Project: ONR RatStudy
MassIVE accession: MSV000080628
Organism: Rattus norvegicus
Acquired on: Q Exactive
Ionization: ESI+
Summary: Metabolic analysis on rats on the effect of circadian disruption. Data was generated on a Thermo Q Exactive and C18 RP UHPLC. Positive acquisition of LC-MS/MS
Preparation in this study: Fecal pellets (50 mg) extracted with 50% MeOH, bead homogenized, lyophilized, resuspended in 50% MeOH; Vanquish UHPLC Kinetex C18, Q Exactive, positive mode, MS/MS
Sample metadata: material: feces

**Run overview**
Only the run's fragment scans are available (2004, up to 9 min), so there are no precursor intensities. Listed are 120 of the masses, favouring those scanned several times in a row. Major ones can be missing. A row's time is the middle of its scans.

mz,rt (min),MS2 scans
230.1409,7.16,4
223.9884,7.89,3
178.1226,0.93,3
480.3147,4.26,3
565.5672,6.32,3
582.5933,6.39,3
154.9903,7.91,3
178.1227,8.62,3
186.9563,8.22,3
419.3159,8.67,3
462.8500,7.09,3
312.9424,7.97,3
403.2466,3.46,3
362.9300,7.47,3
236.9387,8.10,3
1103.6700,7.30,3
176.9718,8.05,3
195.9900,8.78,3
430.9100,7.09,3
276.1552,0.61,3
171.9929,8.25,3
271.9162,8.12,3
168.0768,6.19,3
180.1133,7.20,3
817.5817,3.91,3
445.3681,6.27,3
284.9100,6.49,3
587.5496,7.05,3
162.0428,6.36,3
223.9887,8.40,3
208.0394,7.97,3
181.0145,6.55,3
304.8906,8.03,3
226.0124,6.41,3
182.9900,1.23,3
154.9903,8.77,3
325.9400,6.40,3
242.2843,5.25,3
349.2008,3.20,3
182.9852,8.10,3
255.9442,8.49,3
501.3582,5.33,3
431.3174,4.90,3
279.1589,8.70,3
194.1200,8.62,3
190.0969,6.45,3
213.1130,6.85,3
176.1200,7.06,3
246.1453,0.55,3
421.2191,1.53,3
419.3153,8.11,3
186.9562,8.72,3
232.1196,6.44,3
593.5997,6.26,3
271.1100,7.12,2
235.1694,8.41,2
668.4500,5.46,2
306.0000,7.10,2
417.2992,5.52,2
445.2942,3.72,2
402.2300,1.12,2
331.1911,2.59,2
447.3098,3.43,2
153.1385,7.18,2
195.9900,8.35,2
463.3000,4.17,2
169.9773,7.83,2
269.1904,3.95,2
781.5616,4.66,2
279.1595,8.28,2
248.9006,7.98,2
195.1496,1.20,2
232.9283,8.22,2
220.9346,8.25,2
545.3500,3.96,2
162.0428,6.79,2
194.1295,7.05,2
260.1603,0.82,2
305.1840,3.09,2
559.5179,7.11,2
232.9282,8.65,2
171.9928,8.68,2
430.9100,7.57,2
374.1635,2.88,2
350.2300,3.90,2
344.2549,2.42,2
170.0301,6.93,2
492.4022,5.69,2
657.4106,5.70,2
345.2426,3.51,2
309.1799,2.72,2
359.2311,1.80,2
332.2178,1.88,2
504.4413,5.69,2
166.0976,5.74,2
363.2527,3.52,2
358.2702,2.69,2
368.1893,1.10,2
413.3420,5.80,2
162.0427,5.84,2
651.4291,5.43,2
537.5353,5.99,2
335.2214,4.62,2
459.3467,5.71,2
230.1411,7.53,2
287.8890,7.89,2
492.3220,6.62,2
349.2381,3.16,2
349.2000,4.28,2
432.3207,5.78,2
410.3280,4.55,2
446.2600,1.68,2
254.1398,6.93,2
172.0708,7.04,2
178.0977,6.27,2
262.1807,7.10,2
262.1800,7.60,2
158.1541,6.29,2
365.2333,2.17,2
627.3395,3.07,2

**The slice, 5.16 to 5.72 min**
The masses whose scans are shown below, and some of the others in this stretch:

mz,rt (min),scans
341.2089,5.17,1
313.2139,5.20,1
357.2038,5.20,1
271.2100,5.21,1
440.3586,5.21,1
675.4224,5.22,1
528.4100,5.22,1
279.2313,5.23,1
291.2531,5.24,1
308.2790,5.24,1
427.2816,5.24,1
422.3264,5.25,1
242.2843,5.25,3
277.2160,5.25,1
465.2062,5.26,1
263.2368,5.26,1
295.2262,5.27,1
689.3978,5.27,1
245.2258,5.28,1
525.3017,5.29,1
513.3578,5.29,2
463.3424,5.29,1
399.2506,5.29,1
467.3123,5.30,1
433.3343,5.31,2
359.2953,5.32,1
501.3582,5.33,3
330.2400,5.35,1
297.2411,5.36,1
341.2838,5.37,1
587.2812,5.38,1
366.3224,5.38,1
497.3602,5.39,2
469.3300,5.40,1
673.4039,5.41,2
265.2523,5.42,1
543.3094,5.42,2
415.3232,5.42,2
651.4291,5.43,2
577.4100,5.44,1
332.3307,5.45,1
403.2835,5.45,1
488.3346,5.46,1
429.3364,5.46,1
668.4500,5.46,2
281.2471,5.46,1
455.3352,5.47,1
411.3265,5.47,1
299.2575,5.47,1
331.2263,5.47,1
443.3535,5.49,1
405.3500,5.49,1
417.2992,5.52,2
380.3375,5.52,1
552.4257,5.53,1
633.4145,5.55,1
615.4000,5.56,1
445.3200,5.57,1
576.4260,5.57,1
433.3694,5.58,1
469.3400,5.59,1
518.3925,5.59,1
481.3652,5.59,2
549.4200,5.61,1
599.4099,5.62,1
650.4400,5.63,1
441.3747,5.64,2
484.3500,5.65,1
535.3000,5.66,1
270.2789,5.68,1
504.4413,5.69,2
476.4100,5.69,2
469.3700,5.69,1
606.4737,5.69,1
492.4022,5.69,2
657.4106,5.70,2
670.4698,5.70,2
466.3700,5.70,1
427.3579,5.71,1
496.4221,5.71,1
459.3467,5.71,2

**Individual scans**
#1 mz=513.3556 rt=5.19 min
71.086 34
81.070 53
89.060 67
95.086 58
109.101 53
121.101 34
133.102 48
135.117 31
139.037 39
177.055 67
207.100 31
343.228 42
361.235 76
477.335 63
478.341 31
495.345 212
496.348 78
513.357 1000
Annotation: Ion formula probably C32H49O5+. This scan alone may not settle the call. Confidence 0.75.
Candidates for C32H48O5 [M+H]+, with the chance of each:
AKBA, CC(=O)OC1CCC2(C)C(CCC3(C)C2C(=O)C=C2C4C(C)C(C)CCC4(C)CCC23C)C1(C)C(=O)O (0.22)
not listed (0.78)
Fragment ions:
71.086 C5H11+
81.070 C6H9+
95.086 C7H11+
109.101 C8H13+
121.101 C9H13+
133.102 C10H13+
135.117 C10H15+
177.055 C10H9O3+
343.228 C22H31O3+ (loss of C10H18O2)
477.335 C32H45O3+ (loss of 2 H2O)
495.345 C32H47O4+ (loss of H2O)
513.357 C32H49O5+ (precursor)

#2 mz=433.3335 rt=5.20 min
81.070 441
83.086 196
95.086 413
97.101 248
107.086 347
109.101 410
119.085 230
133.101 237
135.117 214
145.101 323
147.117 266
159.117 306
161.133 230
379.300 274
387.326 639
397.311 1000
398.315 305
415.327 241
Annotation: Ion formula C27H45O4+; adduct and structure open. Confidence 1.00. Likely class: Steroids and steroid derivatives.
Fragment ions:
81.070 C6H9+
83.086 C6H11+
95.086 C7H11+
97.101 C7H13+
107.086 C8H11+
109.101 C8H13+
119.085 C9H11+
133.101 C10H13+
135.117 C10H15+
145.101 C11H13+
147.117 C11H15+
159.117 C12H15+
161.133 C12H17+
379.300 C27H39O+ (loss of 3 H2O)
387.326 C26H43O2+ (loss of CH2O2)
397.311 C27H41O2+ (loss of 2 H2O)

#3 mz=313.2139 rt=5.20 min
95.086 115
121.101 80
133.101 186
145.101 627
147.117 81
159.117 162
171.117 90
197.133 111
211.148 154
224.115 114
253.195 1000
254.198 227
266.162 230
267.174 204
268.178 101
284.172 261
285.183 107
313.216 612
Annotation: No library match. No formula scored well. Losses from the precursor: C2H4 to 285.183. By mass alone: 159.117 C12H15+, 147.117 C11H15+, 145.101 C11H13+, 133.101 C10H13+, 121.101 C9H13+, 95.086 C7H11+.

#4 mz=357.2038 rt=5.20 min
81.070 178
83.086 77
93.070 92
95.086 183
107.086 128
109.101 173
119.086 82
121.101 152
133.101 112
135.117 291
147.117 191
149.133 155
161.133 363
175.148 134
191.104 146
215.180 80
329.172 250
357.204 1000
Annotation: C20H30NaO4+; most likely C20H30O4 as [M+Na]+. No structure assigned. Confidence 0.76.
Fragment ions:
81.070 C6H9+
83.086 C6H11+
93.070 C7H9+
95.086 C7H11+
107.086 C8H11+
109.101 C8H13+
119.086 C9H11+
121.101 C9H13+
133.101 C10H13+
135.117 C10H15+
147.117 C11H15+
149.133 C11H17+
161.133 C12H17+ (loss of C8H13NaO4)
175.148 C13H19+ (loss of C7H11NaO4)
191.104 C10H16NaO2+ (loss of C10H14O2)
215.180 C16H23+ (loss of C4H7NaO4)
329.172 C18H26NaO4+ (loss of C2H4)
357.204 C20H30NaO4+ (precursor)

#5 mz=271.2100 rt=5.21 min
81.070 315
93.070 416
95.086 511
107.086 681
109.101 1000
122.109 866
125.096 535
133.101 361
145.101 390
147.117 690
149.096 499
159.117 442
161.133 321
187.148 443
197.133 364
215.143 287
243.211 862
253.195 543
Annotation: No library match. No formula scored well. By mass alone: 109.101 C8H13+, 95.086 C7H11+, 81.070 C6H9+.

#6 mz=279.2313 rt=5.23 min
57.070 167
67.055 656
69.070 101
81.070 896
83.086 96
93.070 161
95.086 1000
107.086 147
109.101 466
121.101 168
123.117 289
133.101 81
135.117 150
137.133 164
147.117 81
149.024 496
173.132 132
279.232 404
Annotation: Ion formula C18H31O2+; adduct and structure open. Confidence 1.00. Likely class: Fatty Acyls.
Fragment ions:
57.070 C4H9+
67.055 C5H7+
69.070 C5H9+
81.070 C6H9+ (loss of C12H22O2)
83.086 C6H11+ (loss of C12H20O2)
93.070 C7H9+ (loss of C11H22O2)
95.086 C7H11+ (loss of C11H20O2)
107.086 C8H11+ (loss of C10H20O2)
109.101 C8H13+ (loss of C10H18O2)
121.101 C9H13+ (loss of C9H18O2)
123.117 C9H15+ (loss of C9H16O2)
133.101 C10H13+ (loss of C8H18O2)
135.117 C10H15+ (loss of C8H16O2)
137.133 C10H17+ (loss of C8H14O2)
147.117 C11H15+ (loss of C7H16O2)
279.232 C18H31O2+ (precursor)

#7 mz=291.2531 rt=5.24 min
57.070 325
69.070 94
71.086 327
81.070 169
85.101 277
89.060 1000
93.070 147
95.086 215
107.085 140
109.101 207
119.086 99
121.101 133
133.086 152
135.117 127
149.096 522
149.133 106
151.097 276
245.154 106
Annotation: [M+H]+ of C16H34O4; a weak lead is 2-[2-(2-decoxyethoxy)ethoxy]ethanol, CCCCCCCCCCOCCOCCOCCO or something close to it. Confidence 0.57. Likely class: Organooxygen compounds.
Fragment ions:
57.070 C4H9+
69.070 C5H9+
71.086 C5H11+
81.070 C6H9+
85.101 C6H13+
93.070 C7H9+
95.086 C7H11+
107.085 C8H11+
109.101 C8H13+
119.086 C9H11+
121.101 C9H13+
135.117 C10H15+
149.133 C11H17+
151.097 C6H15O4+ (loss of C10H20)

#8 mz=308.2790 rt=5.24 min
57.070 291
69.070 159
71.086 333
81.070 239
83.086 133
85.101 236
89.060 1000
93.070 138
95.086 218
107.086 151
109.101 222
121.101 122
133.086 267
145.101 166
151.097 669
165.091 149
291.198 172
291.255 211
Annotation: Appears at about the same time as scan 7, and together they fit one molecule, C16H34O4, as [M+H]+ there and [M+NH4]+ here. So this ion is probably C16H38NO4+.
Candidates for C16H34O4 [M+NH4]+, with the chance of each:
2-[2-(2-decoxyethoxy)ethoxy]ethanol, CCCCCCCCCCOCCOCCOCCO (0.32)
2-[2-[2-(7-methylnonoxy)ethoxy]ethoxy]ethanol, CCC(C)CCCCCCOCCOCCOCCO (0.06)
2-[2-[2-(8-methylnonoxy)ethoxy]ethoxy]ethanol, CC(C)CCCCCCCOCCOCCOCCO (0.05)
2-[2-[2-(3-methylnonoxy)ethoxy]ethoxy]ethanol, CCCCCCC(C)CCOCCOCCOCCO (0.04)
2-[2-[2-(2-methylnonoxy)ethoxy]ethoxy]ethanol, CCCCCCCC(C)COCCOCCOCCO (0.03)
not listed (0.50)
Fragment ions:
57.070 C4H9+
69.070 C5H9+
71.086 C5H11+
81.070 C6H9+
83.086 C6H11+
85.101 C6H13+
93.070 C7H9+
95.086 C7H11+
107.086 C8H11+
109.101 C8H13+
121.101 C9H13+
151.097 C6H15O4+ (loss of C10H23N)

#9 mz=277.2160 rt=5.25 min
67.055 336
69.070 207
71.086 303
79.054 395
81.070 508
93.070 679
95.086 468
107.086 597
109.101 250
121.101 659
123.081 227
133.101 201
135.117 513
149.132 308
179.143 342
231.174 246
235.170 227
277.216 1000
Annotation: Ion formula C18H29O2+; adduct and structure open. Confidence 1.00.
Fragment ions:
67.055 C5H7+
69.070 C5H9+
71.086 C5H11+
79.054 C6H7+ (loss of C12H22O2)
81.070 C6H9+ (loss of C12H20O2)
93.070 C7H9+ (loss of C11H20O2)
95.086 C7H11+ (loss of C11H18O2)
107.086 C8H11+ (loss of C10H18O2)
109.101 C8H13+ (loss of C10H16O2)
121.101 C9H13+ (loss of C9H16O2)
123.081 C8H11O+ (loss of C10H18O)
133.101 C10H13+ (loss of C8H16O2)
135.117 C10H15+ (loss of C8H14O2)
149.132 C11H17+ (loss of C7H12O2)
179.143 C12H19O+ (loss of C6H10O)
231.174 C16H23O+ (loss of C2H6O)
235.170 C15H23O2+ (loss of C3H6)
277.216 C18H29O2+ (precursor)

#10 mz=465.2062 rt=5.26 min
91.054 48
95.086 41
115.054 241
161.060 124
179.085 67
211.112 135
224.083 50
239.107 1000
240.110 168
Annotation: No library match. Ranked ion formulas (unconfirmed): C31H29O4+, score 0.50; C19H33N2O11+, score 0.14. By mass alone: 115.054 C9H7+.

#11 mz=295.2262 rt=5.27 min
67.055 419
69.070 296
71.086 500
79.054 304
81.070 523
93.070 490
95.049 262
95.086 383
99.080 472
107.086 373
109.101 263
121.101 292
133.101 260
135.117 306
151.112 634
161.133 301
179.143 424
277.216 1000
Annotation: Ion formula C18H31O3+; adduct and structure open. Confidence 1.00.
Fragment ions:
67.055 C5H7+
69.070 C5H9+
71.086 C5H11+
79.054 C6H7+
81.070 C6H9+
93.070 C7H9+
95.049 C6H7O+
95.086 C7H11+
99.080 C6H11O+ (loss of C12H20O2)
107.086 C8H11+ (loss of C10H20O3)
109.101 C8H13+ (loss of C10H18O3)
121.101 C9H13+ (loss of C9H18O3)
133.101 C10H13+ (loss of C8H18O3)
135.117 C10H15+ (loss of C8H16O3)
151.112 C10H15O+ (loss of C8H16O2)
161.133 C12H17+ (loss of C6H14O3)
179.143 C12H19O+ (loss of C6H12O2)
277.216 C18H29O2+ (loss of H2O)

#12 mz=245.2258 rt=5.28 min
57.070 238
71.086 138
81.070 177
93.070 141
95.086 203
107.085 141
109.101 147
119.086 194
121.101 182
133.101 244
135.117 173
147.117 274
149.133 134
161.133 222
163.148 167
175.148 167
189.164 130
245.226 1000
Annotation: Ion formula C18H29+; adduct and structure open. Confidence 1.00.
Fragment ions:
57.070 C4H9+ (loss of C14H20)
71.086 C5H11+ (loss of C13H18)
81.070 C6H9+ (loss of C12H20)
93.070 C7H9+ (loss of C11H20)
95.086 C7H11+ (loss of C11H18)
107.085 C8H11+ (loss of C10H18)
109.101 C8H13+ (loss of C10H16)
119.086 C9H11+ (loss of C9H18)
121.101 C9H13+ (loss of C9H16)
133.101 C10H13+ (loss of C8H16)
135.117 C10H15+ (loss of C8H14)
147.117 C11H15+ (loss of C7H14)
149.133 C11H17+ (loss of C7H12)
161.133 C12H17+ (loss of C6H12)
163.148 C12H19+ (loss of C6H10)
175.148 C13H19+ (loss of C5H10)
189.164 C14H21+ (loss of C4H8)
245.226 C18H29+ (precursor)

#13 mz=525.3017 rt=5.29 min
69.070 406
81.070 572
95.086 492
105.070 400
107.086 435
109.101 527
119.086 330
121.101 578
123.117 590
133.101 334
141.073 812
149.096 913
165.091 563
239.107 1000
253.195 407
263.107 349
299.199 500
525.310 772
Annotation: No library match. No formula scored well. By mass alone: 133.101 C10H13+, 123.117 C9H15+, 121.101 C9H13+, 119.086 C9H11+, 109.101 C8H13+, 107.086 C8H11+, 105.070 C8H9+, 95.086 C7H11+, 81.070 C6H9+, 69.070 C5H9+.

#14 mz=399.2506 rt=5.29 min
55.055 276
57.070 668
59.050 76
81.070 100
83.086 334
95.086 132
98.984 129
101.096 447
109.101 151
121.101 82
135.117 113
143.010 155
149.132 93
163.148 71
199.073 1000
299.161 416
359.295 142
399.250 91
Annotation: Best structure, with high confidence: Tri(butoxyethyl)phosphate, CCCCOCCOP(=O)(OCCOCCCC)OCCOCCCC (C18H39O7P, [M+H]+). Confidence 0.93. Likely class: Organic phosphoric acids and derivatives.
Candidates for C18H39O7P [M+H]+, with the chance of each:
Tri(butoxyethyl)phosphate, CCCCOCCOP(=O)(OCCOCCCC)OCCOCCCC (0.93)
not listed (0.07)
Fragment ions:
55.055 C4H7+
57.070 C4H9+ (*CCCC)
59.050 C3H7O+
81.070 C6H9+
83.086 C6H11+
95.086 C7H11+
98.984 H4O4P+
101.096 C6H13O+ (*CCOCCCC)
109.101 C8H13+
121.101 C9H13+
135.117 C10H15+
143.010 C2H8O5P+
149.132 C11H17+
163.148 C12H19+
199.073 C6H16O5P+
299.161 C12H28O6P+ (*OP(=O)(OCCOCCCC)OCCOCCCC)
399.250 C18H40O7P+ (precursor)

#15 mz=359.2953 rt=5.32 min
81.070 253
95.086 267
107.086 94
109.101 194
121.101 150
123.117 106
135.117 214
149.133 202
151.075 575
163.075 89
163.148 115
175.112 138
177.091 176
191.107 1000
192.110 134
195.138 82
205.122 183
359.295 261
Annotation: [M+H-H2O]+ of C24H40O3; a weak lead is Lithocholic acid, CC(CCC(=O)O)C1CCC2C3CCC4CC(O)CCC4(C)C3CCC12C or something close to it. Confidence 0.58. Likely class: Steroids and steroid derivatives.
Fragment ions:
81.070 C6H9+
95.086 C7H11+
107.086 C8H11+
109.101 C8H13+
121.101 C9H13+
123.117 C9H15+
135.117 C10H15+
149.133 C11H17+
151.075 C9H11O2+
163.075 C10H11O2+ (loss of C14H28)
163.148 C12H19+ (loss of C12H20O2)
175.112 C12H15O+ (loss of C12H24O)
177.091 C11H13O2+ (loss of C13H26)
191.107 C12H15O2+ (loss of C12H24)
195.138 C12H19O2+ (loss of C12H20)
205.122 C13H17O2+ (loss of C11H22)
359.295 C24H39O2+ (precursor)

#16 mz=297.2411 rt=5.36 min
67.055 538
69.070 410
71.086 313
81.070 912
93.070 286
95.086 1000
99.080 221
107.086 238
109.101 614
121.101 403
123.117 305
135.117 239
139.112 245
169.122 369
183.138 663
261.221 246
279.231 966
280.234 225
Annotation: Ion formula C18H33O3+; adduct and structure open. Confidence 1.00.
Fragment ions:
67.055 C5H7+
69.070 C5H9+
71.086 C5H11+
81.070 C6H9+
93.070 C7H9+
95.086 C7H11+
99.080 C6H11O+ (loss of C12H22O2)
107.086 C8H11+ (loss of C10H22O3)
109.101 C8H13+ (loss of C10H20O3)
121.101 C9H13+ (loss of C9H20O3)
123.117 C9H15+ (loss of C9H18O3)
135.117 C10H15+ (loss of C8H18O3)
139.112 C9H15O+ (loss of C9H18O2)
169.122 C10H17O2+ (loss of C8H16O)
183.138 C11H19O2+ (loss of C7H14O)
261.221 C18H29O+ (loss of 2 H2O)
279.231 C18H31O2+ (loss of H2O)

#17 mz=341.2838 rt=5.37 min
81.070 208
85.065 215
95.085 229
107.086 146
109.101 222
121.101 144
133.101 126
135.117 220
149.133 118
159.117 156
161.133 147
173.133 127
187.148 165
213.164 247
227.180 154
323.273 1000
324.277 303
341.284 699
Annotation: Comes out with scan 15, and together they fit one molecule, C24H40O3, as [M+H-H2O]+ there and [M+H-2H2O]+ here. The ion is then C24H37O+.
Candidates, with the chance of each:
CC(CCC=O)C1CCC2C3CCC4CC(O)CCC4(C)C3=CCC12C as [M+H-H2O]+ (0.04)
CC(=O)CCCC1CCC2C3CC=C4CC(O)CCC4(C)C3CCC12C as [M+H-H2O]+ (0.03)
Lithocholic acid, CC(CCC(=O)O)C1CCC2C3CCC4CC(O)CCC4(C)C3CCC12C as [M+H-2H2O]+ (0.03)
not listed (0.90)
Fragment ions:
81.070 C6H9+
85.065 C5H9O+
95.085 C7H11+
107.086 C8H11+
109.101 C8H13+
121.101 C9H13+
133.101 C10H13+
135.117 C10H15+
149.133 C11H17+ (loss of C13H20O)
159.117 C12H15+ (loss of C12H22O)
161.133 C12H17+ (loss of C12H20O)
173.133 C13H17+ (loss of C11H20O)
187.148 C14H19+ (loss of C10H18O)
213.164 C16H21+ (loss of C8H16O)
227.180 C17H23+ (loss of C7H14O)
323.273 C24H35+ (loss of H2O)
341.284 C24H37O+ (precursor)

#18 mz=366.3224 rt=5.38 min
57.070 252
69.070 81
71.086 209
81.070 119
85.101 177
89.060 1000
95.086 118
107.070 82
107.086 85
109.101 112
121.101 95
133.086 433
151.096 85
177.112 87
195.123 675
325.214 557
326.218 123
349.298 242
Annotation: C19H44NO5+; most likely C19H40O5 as [M+NH4]+. No structure assigned. Confidence 0.97. Likely class: Organooxygen compounds.
Candidates for C19H40O5 [M+NH4]+, with the chance of each:
2-[2-[2-(2-undecoxyethoxy)ethoxy]ethoxy]ethanol, CCCCCCCCCCCOCCOCCOCCOCCO (0.31)
not listed (0.69)
Fragment ions:
57.070 C4H9+
69.070 C5H9+
71.086 C5H11+
81.070 C6H9+
85.101 C6H13+
95.086 C7H11+
107.070 C4H11O3+
107.086 C8H11+
109.101 C8H13+
121.101 C9H13+
151.096 C6H15O4+
195.123 C8H19O5+ (loss of C11H25N)

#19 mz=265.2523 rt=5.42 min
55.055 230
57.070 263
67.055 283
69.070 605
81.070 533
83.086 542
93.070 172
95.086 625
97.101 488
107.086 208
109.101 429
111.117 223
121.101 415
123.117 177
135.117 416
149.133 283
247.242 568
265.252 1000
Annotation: Ion formula C18H33O+; adduct and structure open. Confidence 1.00. Likely class: Fatty Acyls.
Fragment ions:
55.055 C4H7+
57.070 C4H9+
67.055 C5H7+ (loss of C13H26O)
69.070 C5H9+ (loss of C13H24O)
81.070 C6H9+ (loss of C12H24O)
83.086 C6H11+ (loss of C12H22O)
93.070 C7H9+ (loss of C11H24O)
95.086 C7H11+ (loss of C11H22O)
97.101 C7H13+ (loss of C11H20O)
107.086 C8H11+ (loss of C10H22O)
109.101 C8H13+ (loss of C10H20O)
111.117 C8H15+ (loss of C10H18O)
121.101 C9H13+ (loss of C9H20O)
123.117 C9H15+ (loss of C9H18O)
135.117 C10H15+ (loss of C8H18O)
149.133 C11H17+ (loss of C7H16O)
247.242 C18H31+ (loss of H2O)
265.252 C18H33O+ (precursor)

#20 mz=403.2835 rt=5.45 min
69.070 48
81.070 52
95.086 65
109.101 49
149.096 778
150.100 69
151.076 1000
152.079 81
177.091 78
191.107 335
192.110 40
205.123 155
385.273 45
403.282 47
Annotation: Ion formula C25H39O4+; adduct and structure open. Confidence 1.00.
Fragment ions:
69.070 C5H9+
81.070 C6H9+
95.086 C7H11+
109.101 C8H13+
149.096 C10H13O+
151.076 C9H11O2+
177.091 C11H13O2+
191.107 C12H15O2+
205.123 C13H17O2+ (loss of C12H22O2)
385.273 C25H37O3+ (loss of H2O)
403.282 C25H39O4+ (precursor)

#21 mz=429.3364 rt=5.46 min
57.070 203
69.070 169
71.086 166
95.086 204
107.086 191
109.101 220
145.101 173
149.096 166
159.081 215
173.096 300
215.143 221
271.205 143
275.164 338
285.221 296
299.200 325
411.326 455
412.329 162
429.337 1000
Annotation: Ion formula C28H45O3+; adduct and structure open. Confidence 1.00.
Fragment ions:
57.070 C4H9+
69.070 C5H9+
71.086 C5H11+
95.086 C7H11+
107.086 C8H11+
109.101 C8H13+
145.101 C11H13+
149.096 C10H13O+
159.081 C11H11O+
173.096 C12H13O+
215.143 C15H19O+
271.205 C19H27O+ (loss of C9H18O2)
275.164 C17H23O3+ (loss of C11H22)
285.221 C20H29O+ (loss of C8H16O2)
299.200 C20H27O2+ (loss of C8H18O)
411.326 C28H43O2+ (loss of H2O)
429.337 C28H45O3+ (precursor)

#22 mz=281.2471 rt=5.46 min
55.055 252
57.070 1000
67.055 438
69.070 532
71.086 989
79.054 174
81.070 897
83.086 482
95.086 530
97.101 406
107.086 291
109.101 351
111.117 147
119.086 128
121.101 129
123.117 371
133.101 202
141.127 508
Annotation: Ion formula C18H33O2+; adduct and structure open. Confidence 1.00. Likely class: Fatty Acyls.
Fragment ions:
55.055 C4H7+
57.070 C4H9+
67.055 C5H7+
69.070 C5H9+
71.086 C5H11+
79.054 C6H7+
81.070 C6H9+
83.086 C6H11+ (loss of C12H22O2)
95.086 C7H11+ (loss of C11H22O2)
97.101 C7H13+ (loss of C11H20O2)
107.086 C8H11+ (loss of C10H22O2)
109.101 C8H13+ (loss of C10H20O2)
111.117 C8H15+ (loss of C10H18O2)
119.086 C9H11+
121.101 C9H13+ (loss of C9H20O2)
123.117 C9H15+ (loss of C9H18O2)
133.101 C10H13+
141.127 C9H17O+ (loss of C9H16O)

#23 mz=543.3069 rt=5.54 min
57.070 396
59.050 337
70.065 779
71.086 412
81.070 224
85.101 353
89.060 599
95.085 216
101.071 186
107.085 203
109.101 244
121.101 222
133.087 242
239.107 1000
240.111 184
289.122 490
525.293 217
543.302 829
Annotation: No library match. Ranked ion formulas (unconfirmed): C30H43N2O7+, score 0.53. The first would be C30H42N2O7 as [M+H]+. If C30H43N2O7+: assigned product ions: 525.293 C30H41N2O6+, 289.122 C20H17O2+, 239.107 C16H15O2+, 121.101 C9H13+, 109.101 C8H13+, 107.085 C8H11+, 101.071 C4H9N2O+, 95.085 C7H11+, 85.101 C6H13+, 81.070 C6H9+, 71.086 C5H11+, 70.065 C4H8N+, 59.050 C3H7O+, 57.070 C4H9+.

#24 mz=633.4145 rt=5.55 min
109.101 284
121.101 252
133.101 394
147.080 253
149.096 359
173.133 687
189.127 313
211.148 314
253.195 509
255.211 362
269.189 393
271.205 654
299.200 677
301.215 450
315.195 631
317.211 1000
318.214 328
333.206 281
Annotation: Ion formula probably C40H57O6+. Confidence 0.81.
Fragment ions:
109.101 C8H13+
121.101 C9H13+
133.101 C10H13+
147.080 C10H11O+
149.096 C10H13O+
173.133 C13H17+
189.127 C13H17O+
211.148 C16H19+
253.195 C19H25+
255.211 C19H27+
269.189 C19H25O+
271.205 C19H27O+
299.200 C20H27O2+
301.215 C20H29O2+
315.195 C20H27O3+
317.211 C20H29O3+
333.206 C20H29O4+

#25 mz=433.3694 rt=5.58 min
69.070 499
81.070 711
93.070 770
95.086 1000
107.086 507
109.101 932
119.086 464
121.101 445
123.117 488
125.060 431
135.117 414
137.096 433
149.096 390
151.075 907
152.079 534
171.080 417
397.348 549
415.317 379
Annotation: C28H49O3+; most likely C28H48O3 as [M+H]+. No structure assigned. Confidence 0.78. Likely class: Steroids and steroid derivatives. This scan alone may not settle the call.
Fragment ions:
69.070 C5H9+
81.070 C6H9+
93.070 C7H9+
95.086 C7H11+
107.086 C8H11+
109.101 C8H13+
119.086 C9H11+
121.101 C9H13+
123.117 C9H15+
125.060 C7H9O2+
135.117 C10H15+
137.096 C9H13O+
149.096 C10H13O+
151.075 C9H11O2+
171.080 C12H11O+
397.348 C28H45O+ (loss of 2 H2O)

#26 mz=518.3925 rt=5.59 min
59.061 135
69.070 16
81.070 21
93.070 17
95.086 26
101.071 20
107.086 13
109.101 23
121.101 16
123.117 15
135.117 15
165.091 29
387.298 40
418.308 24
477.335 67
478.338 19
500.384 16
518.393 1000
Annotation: Ion formula probably C28H53N3NaO4+. Another ion of the same compound would help confirm this. Confidence 0.68.
Fragment ions:
59.061 C2H7N2+
69.070 C5H9+
81.070 C6H9+
93.070 C7H9+
95.086 C7H11+
101.071 C4H9N2O+
107.086 C8H11+
109.101 C8H13+
121.101 C9H13+
123.117 C9H15+
135.117 C10H15+
165.091 C10H13O2+
387.298 C22H40N2NaO2+ (loss of C6H13NO2)
500.384 C28H51N3NaO3+ (loss of H2O)
518.393 C28H53N3NaO4+ (precursor)

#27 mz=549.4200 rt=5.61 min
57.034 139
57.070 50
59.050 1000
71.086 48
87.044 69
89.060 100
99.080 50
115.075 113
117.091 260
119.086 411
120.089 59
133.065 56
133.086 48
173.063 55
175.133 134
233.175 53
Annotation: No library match. Ranked ion formulas (unconfirmed): C30H61O6S+, score 0.11. By mass alone: 119.086 C9H11+, 89.060 C4H9O2+, 87.044 C4H7O2+, 59.050 C3H7O+, 57.034 C3H5O+.

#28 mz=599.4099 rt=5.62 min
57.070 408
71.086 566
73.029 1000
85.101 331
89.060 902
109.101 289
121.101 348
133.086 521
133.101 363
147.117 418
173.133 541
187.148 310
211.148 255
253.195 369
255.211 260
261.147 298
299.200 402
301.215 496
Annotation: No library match. No formula scored well. By mass alone: 173.133 C13H17+, 147.117 C11H15+, 133.101 C10H13+, 121.101 C9H13+, 109.101 C8H13+, 89.060 C4H9O2+, 85.101 C6H13+, 73.029 C3H5O2+, 71.086 C5H11+, 57.070 C4H9+. Often a marker: 89.060 (polyethylene glycol unit); isomers are possible.

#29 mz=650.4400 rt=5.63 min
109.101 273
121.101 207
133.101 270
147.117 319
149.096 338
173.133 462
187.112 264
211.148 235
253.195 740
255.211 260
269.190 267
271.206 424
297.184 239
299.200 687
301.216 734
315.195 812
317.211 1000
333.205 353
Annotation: Ion formula probably C40H60NO6+. Confidence 0.57.
Fragment ions:
109.101 C8H13+
121.101 C9H13+
133.101 C10H13+
147.117 C11H15+
149.096 C10H13O+
173.133 C13H17+
187.112 C13H15O+
211.148 C16H19+
253.195 C19H25+
255.211 C19H27+
269.190 C19H25O+
271.206 C19H27O+
297.184 C20H25O2+
299.200 C20H27O2+
301.216 C20H29O2+
315.195 C20H27O3+
317.211 C20H29O3+
333.205 C20H29O4+

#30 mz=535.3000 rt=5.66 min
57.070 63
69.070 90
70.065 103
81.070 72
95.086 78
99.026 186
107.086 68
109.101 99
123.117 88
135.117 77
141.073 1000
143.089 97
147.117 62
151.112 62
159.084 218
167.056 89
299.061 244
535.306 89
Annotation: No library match. No formula scored well. By mass alone: 147.117 C11H15+, 135.117 C10H15+, 123.117 C9H15+, 109.101 C8H13+, 107.086 C8H11+, 95.086 C7H11+, 81.070 C6H9+, 70.065 C4H8N+, 69.070 C5H9+, 57.070 C4H9+.

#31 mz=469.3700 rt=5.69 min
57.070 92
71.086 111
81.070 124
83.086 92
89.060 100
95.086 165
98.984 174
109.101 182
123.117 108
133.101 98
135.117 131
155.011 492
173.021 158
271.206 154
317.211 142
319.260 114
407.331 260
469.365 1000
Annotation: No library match. No formula scored well. By mass alone: 135.117 C10H15+, 133.101 C10H13+, 123.117 C9H15+, 109.101 C8H13+, 95.086 C7H11+, 89.060 C4H9O2+, 83.086 C6H11+, 81.070 C6H9+, 71.086 C5H11+, 57.070 C4H9+. Often a marker: 89.060 (polyethylene glycol unit); isomers are possible.

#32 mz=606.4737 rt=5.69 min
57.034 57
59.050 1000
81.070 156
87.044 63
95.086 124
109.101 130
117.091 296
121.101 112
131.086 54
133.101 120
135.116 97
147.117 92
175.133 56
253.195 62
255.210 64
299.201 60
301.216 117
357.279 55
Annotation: Ion formula probably C36H64NO6+. Confidence 0.64.
Fragment ions:
57.034 C3H5O+
59.050 C3H7O+
81.070 C6H9+
87.044 C4H7O2+
95.086 C7H11+
109.101 C8H13+
117.091 C6H13O2+
121.101 C9H13+
131.086 C10H11+
133.101 C10H13+
135.116 C10H15+
147.117 C11H15+
175.133 C9H19O3+
253.195 C19H25+
255.210 C19H27+
299.201 C20H27O2+
301.216 C20H29O2+
357.279 C24H37O2+

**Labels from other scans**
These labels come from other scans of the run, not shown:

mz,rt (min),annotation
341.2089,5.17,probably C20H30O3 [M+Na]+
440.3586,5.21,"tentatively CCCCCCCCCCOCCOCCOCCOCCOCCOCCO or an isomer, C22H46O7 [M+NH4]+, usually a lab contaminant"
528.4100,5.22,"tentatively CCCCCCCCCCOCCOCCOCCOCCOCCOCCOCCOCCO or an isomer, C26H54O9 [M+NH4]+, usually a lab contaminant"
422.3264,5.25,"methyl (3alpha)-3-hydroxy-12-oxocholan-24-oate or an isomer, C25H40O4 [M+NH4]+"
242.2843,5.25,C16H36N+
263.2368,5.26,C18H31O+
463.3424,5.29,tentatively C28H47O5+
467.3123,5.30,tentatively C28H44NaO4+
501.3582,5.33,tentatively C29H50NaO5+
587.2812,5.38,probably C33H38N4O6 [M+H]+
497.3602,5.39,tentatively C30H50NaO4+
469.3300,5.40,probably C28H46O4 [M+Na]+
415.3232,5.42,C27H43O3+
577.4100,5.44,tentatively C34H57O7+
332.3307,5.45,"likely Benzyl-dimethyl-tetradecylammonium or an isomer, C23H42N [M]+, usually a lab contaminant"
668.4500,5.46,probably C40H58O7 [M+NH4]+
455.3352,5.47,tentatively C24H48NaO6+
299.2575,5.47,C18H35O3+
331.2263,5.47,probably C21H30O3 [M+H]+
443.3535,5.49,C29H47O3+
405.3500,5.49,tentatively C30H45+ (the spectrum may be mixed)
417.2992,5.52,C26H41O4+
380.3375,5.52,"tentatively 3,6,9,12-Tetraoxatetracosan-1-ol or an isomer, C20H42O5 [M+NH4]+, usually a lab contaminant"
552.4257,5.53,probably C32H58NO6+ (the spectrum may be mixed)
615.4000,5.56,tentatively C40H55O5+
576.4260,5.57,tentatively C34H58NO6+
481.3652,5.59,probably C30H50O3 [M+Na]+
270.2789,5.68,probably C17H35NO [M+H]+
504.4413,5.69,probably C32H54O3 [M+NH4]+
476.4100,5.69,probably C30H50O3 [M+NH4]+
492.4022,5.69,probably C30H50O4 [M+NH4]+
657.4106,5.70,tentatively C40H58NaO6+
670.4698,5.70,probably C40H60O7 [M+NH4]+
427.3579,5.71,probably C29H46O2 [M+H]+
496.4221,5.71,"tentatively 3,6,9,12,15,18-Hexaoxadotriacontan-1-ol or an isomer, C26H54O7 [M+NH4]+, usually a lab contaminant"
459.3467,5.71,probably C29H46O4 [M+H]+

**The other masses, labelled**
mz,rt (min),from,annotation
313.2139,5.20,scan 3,unlabelled
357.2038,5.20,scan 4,probably C20H30O4 [M+Na]+
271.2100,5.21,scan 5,unlabelled
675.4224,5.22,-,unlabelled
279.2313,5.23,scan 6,C18H31O2+
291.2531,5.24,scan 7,"tentatively 2-[2-(2-decoxyethoxy)ethoxy]ethanol or an isomer, C16H34O4 [M+H]+, usually a lab contaminant"
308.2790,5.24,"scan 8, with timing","probably [M+NH4]+ of the molecule that gives 291.2531 (tentatively 2-[2-(2-decoxyethoxy)ethoxy]ethanol or an isomer), usually a lab contaminant"
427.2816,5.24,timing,probably [M+Na]+ of the molecule that gives 422.3264 (C25H40O4)
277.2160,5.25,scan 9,C18H29O2+
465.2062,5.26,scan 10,unlabelled
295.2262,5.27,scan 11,C18H31O3+
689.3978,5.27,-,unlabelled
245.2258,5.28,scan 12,C18H29+
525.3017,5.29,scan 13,unlabelled
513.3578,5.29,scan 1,tentatively C32H49O5+
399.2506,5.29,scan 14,"Tri(butoxyethyl)phosphate, C18H39O7P [M+H]+, usually a lab contaminant"
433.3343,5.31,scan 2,C27H45O4+
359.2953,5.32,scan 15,"tentatively Lithocholic acid or an isomer, C24H40O3 [M+H-H2O]+"
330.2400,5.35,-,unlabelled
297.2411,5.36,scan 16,C18H33O3+
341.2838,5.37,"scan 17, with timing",probably [M+H-2H2O]+ of the molecule that gives 359.2953 (tentatively Lithocholic acid or an isomer)
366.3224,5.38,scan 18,probably C19H40O5 [M+NH4]+
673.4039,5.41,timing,probably [M+Na]+ of the molecule that gives 668.4500 (C40H58O7)
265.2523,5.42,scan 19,C18H33O+
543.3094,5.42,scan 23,unlabelled
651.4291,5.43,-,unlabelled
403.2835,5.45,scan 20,C25H39O4+
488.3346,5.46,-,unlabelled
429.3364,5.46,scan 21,C28H45O3+
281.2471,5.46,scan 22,C18H33O2+
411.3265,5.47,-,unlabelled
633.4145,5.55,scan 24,tentatively C40H57O6+
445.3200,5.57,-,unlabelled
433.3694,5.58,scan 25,probably C28H48O3 [M+H]+
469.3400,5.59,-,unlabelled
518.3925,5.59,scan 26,tentatively C28H53N3NaO4+
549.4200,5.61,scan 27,unlabelled
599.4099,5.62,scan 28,unlabelled
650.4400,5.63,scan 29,tentatively C40H60NO6+
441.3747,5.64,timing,probably [M+H-H2O]+ of the molecule that gives 476.4100 (C30H50O3)
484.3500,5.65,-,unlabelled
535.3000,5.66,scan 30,unlabelled
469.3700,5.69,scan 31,unlabelled
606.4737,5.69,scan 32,tentatively C36H64NO6+
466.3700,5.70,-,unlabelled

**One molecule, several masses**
- At 5.24 min, 2 masses probably come from one molecule, tentatively 2-[2-(2-decoxyethoxy)ethoxy]ethanol or an isomer (C16H34O4), usually a lab contaminant: 291.2531 [M+H]+ and 308.2790 [M+NH4]+.
- At 5.25 min, 2 masses probably come from one molecule, methyl (3alpha)-3-hydroxy-12-oxocholan-24-oate or an isomer (C25H40O4): 422.3264 [M+NH4]+ and 427.2816 [M+Na]+.
- At 5.32 min, 2 masses probably come from one molecule, tentatively Lithocholic acid or an isomer (C24H40O3): 359.2953 [M+H-H2O]+ and 341.2838 [M+H-2H2O]+.
- At 5.46 min, 2 masses probably come from one molecule, C40H58O7: 668.4500 [M+NH4]+ and 673.4039 [M+Na]+.
- At 5.69 min, 2 masses probably come from one molecule, C30H50O3: 476.4100 [M+NH4]+ and 441.3747 [M+H-H2O]+.